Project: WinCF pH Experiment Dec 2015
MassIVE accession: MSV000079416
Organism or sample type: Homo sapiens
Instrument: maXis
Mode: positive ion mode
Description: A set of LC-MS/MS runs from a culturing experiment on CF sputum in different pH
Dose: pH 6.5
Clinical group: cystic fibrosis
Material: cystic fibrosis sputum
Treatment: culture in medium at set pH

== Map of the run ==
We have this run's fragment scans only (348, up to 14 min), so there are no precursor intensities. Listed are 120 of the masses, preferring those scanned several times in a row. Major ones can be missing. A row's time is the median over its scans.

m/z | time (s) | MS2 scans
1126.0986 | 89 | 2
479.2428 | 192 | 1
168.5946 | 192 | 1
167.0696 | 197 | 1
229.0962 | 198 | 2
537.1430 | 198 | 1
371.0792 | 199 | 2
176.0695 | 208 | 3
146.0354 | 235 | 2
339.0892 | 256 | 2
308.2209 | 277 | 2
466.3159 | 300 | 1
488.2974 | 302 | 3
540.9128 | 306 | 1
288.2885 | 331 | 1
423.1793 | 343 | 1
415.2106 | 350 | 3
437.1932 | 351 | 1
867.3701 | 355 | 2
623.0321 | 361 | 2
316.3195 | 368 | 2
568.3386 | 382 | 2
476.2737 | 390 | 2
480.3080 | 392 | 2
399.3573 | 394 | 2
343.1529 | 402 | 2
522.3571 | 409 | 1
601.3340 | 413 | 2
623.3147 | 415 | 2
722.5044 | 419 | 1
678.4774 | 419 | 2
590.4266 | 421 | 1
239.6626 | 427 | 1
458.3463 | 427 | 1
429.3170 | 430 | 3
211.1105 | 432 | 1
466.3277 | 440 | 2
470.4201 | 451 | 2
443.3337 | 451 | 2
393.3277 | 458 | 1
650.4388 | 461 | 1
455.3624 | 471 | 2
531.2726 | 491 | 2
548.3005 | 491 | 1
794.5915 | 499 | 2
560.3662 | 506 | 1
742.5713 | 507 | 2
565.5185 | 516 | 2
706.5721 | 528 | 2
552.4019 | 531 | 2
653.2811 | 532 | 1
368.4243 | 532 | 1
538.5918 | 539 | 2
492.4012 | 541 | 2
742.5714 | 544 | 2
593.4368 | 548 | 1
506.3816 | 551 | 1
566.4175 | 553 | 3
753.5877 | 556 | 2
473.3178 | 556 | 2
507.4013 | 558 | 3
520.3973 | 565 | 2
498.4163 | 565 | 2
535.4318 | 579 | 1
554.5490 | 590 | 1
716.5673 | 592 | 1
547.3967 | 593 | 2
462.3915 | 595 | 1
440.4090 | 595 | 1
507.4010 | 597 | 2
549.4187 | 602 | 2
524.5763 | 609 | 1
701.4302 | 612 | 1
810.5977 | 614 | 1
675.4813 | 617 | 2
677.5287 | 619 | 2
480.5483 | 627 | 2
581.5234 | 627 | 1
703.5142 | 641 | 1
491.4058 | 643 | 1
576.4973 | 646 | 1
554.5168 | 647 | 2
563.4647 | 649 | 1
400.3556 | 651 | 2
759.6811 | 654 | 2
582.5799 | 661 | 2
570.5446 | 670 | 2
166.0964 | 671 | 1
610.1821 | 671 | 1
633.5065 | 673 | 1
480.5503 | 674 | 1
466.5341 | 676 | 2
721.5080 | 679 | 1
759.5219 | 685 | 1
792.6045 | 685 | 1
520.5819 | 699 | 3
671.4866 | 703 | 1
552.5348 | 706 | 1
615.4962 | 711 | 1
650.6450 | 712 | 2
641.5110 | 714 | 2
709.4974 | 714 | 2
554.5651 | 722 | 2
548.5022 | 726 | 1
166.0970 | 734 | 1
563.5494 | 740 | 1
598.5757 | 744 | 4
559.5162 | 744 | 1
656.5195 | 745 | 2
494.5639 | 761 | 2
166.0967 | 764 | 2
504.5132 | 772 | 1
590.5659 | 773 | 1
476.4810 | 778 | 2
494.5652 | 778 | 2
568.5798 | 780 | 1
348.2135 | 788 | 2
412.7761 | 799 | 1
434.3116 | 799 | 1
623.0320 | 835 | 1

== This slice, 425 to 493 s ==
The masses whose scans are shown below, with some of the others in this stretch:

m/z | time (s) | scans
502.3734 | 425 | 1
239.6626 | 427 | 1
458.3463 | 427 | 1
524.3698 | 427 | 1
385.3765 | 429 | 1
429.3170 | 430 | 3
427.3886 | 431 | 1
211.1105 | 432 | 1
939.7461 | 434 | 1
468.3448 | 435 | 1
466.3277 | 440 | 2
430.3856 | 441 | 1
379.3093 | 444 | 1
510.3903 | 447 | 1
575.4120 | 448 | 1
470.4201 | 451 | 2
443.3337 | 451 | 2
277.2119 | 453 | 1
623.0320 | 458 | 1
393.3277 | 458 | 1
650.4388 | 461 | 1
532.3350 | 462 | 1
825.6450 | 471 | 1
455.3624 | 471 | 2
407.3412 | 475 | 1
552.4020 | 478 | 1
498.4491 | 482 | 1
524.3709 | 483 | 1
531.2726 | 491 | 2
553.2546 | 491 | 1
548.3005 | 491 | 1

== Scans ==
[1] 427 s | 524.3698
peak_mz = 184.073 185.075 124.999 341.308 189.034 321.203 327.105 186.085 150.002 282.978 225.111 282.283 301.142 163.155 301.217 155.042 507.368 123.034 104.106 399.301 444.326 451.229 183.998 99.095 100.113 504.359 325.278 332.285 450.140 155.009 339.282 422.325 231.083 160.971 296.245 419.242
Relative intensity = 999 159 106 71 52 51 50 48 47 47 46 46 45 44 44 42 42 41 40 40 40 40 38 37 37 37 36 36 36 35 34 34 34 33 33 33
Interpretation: Level 3: LPC 18:0 | C26H54NO7P | [M+H]+.
Annotated peaks:
- 104.106 C5H14NO+
- 124.999 C2H6O4P+
- 184.073 C5H15NO4P+
- 225.111 C12H17O4+
- 301.142 C11H26O7P+
- 399.301 C23H44O3P+

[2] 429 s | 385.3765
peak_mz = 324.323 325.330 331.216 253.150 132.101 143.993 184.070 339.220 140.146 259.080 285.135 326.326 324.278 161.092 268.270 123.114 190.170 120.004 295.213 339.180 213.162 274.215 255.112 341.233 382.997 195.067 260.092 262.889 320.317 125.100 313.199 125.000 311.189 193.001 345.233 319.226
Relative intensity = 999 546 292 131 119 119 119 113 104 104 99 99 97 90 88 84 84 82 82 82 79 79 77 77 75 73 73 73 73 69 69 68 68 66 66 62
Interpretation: Tentative composition C23H49N2O2+. Some main peaks are unassigned, so the spectrum may be mixed.

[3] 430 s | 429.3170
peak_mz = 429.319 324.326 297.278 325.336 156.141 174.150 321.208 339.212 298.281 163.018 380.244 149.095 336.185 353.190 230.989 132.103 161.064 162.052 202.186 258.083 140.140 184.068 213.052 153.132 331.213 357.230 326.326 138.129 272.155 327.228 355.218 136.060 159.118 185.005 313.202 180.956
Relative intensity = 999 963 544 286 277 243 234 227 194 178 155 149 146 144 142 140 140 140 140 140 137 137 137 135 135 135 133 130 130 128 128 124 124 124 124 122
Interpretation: Mass differences fit C5H8O4 to 297.278. No confident formula. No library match.

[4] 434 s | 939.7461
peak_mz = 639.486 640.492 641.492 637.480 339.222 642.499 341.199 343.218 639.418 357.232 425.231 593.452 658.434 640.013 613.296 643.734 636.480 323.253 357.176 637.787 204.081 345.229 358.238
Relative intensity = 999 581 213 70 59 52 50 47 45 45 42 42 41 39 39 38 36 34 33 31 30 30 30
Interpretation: A weak lead: PC 46:4, C54H100NO8P, [M+NH4]+.
Annotated peaks:
- 639.486 C36H68N2O5P+

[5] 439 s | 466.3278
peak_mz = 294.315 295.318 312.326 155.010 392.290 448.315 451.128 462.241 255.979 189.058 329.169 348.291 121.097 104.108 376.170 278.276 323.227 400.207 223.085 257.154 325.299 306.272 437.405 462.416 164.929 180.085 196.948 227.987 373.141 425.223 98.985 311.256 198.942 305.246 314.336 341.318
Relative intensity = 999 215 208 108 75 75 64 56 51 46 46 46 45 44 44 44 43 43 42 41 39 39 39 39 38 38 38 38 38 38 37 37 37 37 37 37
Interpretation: Probably LPE O-18:1, C23H48NO6P, as [M+H]+.
Annotated peaks:
- 104.108 C5H14NO+
- 155.010 C3H8O5P+
- 294.315 C20H40N+
- 312.326 C20H42NO+
- 348.291 C22H38NO2+
- 392.290 C20H43NO4P+
- 448.315 C23H47NO5P+

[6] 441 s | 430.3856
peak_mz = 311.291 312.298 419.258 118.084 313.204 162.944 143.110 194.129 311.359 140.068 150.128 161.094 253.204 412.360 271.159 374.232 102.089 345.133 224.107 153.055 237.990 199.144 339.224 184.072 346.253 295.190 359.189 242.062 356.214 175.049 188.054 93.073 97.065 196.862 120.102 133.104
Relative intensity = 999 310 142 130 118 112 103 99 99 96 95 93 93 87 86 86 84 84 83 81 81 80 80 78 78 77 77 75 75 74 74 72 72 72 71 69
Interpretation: Tentative composition C25H52NO4+.
Annotated peaks:
- 97.065 C6H9O+
- 120.102 C5H14NO2+
- 150.128 C10H16N+
- 161.094 C11H13O+
- 311.291 C20H39O2+

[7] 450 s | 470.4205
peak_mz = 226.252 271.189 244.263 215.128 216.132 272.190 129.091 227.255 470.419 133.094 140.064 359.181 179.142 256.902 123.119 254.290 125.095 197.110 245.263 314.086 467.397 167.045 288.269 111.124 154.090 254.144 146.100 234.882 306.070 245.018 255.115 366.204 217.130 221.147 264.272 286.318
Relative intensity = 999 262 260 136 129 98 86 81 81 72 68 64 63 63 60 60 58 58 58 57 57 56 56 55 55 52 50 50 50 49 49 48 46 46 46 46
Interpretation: By mass alone: 129.091 C7H13O2+. Formula candidates: C28H56NO4+, score 0.44. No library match.

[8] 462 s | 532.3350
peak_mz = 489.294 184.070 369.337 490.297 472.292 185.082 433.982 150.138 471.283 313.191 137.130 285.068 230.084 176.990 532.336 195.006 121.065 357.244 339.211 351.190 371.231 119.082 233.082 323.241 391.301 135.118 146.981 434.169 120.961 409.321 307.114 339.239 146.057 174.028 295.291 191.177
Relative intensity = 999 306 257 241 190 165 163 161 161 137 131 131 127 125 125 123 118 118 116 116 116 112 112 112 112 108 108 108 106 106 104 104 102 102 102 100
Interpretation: Probably LPE 20:0, C25H52NO7P, as [M+Na]+.
Annotated peaks:
- 121.065 C8H9O+
- 146.981 C2H5NaO4P+
- 174.028 C4H10NNaO3P+
- 369.337 C23H45O3+
- 371.231 C18H37NaO4P+
- 471.283 C23H45NaO6P+
- 489.294 C23H47NaO7P+
- 532.336 precursor

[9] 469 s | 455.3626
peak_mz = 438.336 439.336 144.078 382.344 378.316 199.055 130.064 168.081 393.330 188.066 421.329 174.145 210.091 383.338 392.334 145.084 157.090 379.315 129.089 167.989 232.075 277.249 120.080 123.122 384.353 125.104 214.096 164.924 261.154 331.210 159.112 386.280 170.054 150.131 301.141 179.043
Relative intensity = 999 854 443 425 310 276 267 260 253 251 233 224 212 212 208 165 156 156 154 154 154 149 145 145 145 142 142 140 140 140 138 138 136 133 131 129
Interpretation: Mass differences fit NH3 to 438.336. By mass alone: 130.064 C9H8N+, 120.080 C8H10N+. Often a marker: 130.064 (indole methylene); isomers are possible. No confident formula. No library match.

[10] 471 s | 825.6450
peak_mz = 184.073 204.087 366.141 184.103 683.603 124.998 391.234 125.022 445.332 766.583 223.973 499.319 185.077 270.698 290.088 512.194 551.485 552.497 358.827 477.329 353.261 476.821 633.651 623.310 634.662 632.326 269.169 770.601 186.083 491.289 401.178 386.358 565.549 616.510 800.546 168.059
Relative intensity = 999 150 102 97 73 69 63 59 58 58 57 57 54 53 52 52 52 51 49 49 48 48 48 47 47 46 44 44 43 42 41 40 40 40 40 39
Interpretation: Ion C47H90N2O7P+, likely [M+H]+ of C47H89N2O7P; structure open.
Annotated peaks:
- 124.998 C4HN2O3+
- 125.022 C6H5O3+
- 184.073 C5H15NO4P+
- 491.289 C23H44N2O7P+
- 499.319 C27H48O6P+
- 552.497 C34H66NO4+
- 633.651 C43H85O2+
- 770.601 C44H85NO7P+

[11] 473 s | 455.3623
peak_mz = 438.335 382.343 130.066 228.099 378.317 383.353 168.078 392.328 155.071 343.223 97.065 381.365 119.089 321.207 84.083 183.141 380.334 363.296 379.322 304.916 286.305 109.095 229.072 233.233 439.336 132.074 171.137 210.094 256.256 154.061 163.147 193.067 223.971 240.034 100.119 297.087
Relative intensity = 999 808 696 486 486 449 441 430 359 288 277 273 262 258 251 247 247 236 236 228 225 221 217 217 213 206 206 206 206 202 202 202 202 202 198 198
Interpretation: Mass differences fit NH3 to 438.335, C2H2O3 to 381.365. By mass alone: 163.147 C12H19+, 97.065 C6H9O+. No confident formula. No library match.

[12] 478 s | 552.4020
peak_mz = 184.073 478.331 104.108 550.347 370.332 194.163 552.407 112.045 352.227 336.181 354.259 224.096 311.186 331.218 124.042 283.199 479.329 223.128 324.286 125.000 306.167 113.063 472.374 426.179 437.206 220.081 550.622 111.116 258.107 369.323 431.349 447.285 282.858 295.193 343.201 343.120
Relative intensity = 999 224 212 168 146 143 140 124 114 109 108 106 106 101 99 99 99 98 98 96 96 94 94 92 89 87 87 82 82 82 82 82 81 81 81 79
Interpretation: Level 3: LPC 20:0 | C28H58NO7P | [M+H]+. Branching and the place of the chain on the backbone are not determined.
Annotated peaks:
- 104.108 C5H14NO+
- 111.116 C8H15+
- 125.000 C2H6O4P+
- 184.073 C5H15NO4P+
- 370.332 C22H44NO3+
- 552.407 precursor

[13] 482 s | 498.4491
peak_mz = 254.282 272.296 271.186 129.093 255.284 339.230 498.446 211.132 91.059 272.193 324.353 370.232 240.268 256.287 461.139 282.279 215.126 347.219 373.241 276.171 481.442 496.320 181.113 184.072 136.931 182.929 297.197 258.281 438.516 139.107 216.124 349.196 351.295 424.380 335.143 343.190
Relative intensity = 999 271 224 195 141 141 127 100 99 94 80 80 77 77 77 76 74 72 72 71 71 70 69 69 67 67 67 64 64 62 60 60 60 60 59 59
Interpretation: Tentative composition C30H60NO4+.
Annotated peaks:
- 211.132 C12H19O3+
- 215.126 C11H19O4+
- 240.268 C16H34N+
- 254.282 C17H36N+
- 282.279 C18H36NO+
- 424.380 C26H50NO3+
- 498.446 precursor

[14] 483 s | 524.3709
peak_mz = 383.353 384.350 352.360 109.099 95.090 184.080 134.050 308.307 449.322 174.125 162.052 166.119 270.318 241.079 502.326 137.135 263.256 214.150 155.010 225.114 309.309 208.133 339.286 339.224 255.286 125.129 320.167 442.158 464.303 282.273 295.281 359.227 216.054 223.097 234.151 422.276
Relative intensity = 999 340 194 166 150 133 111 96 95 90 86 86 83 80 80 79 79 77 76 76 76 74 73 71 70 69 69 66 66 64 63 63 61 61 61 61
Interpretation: lysophosphatidylethanolamine; LPE 21:0; C26H54NO7P; [M+H]+. The spectrum gives chain length, not branching or attachment site.
Annotated peaks:
- 155.010 C3H8O5P+
- 208.133 C12H18NO2+
- 223.097 C12H15O4+
- 339.286 C21H39O3+
- 383.353 C24H47O3+

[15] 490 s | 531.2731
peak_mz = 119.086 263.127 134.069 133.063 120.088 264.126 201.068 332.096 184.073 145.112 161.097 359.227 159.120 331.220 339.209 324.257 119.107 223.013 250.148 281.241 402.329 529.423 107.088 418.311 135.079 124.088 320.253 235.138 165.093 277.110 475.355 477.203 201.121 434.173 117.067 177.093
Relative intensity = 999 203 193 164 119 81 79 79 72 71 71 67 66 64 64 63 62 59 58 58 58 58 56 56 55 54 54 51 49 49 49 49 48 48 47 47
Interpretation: By mass alone: 119.107 C6H15O2+, 119.086 C9H11+. No confident formula. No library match.

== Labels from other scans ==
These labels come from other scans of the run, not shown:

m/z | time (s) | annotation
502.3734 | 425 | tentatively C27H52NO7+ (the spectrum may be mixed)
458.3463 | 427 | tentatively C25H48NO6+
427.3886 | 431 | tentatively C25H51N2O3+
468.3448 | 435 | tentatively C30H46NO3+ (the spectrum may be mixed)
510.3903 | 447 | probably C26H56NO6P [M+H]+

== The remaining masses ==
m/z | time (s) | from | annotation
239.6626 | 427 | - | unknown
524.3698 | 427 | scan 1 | LPC 18:0, C26H54NO7P [M+H]+
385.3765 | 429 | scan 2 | tentatively C23H49N2O2+ (the spectrum may be mixed)
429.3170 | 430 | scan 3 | unknown
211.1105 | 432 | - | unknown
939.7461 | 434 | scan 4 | tentatively PC 46:4, C54H100NO8P [M+NH4]+
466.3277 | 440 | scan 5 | likely LPE O-18:1, C23H48NO6P [M+H]+
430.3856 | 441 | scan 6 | tentatively C25H52NO4+
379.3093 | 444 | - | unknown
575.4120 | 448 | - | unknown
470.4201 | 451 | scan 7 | unknown
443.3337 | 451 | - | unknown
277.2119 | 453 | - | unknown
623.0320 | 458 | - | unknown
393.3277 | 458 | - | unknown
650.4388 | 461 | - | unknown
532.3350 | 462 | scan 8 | likely LPE 20:0, C25H52NO7P [M+Na]+
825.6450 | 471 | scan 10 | probably C47H89N2O7P [M+H]+
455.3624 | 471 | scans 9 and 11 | unknown
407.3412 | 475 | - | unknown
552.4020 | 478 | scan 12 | LPC 20:0, C28H58NO7P [M+H]+
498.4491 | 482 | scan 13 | tentatively C30H60NO4+
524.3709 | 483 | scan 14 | LPE 21:0, C26H54NO7P [M+H]+
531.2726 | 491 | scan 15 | unknown
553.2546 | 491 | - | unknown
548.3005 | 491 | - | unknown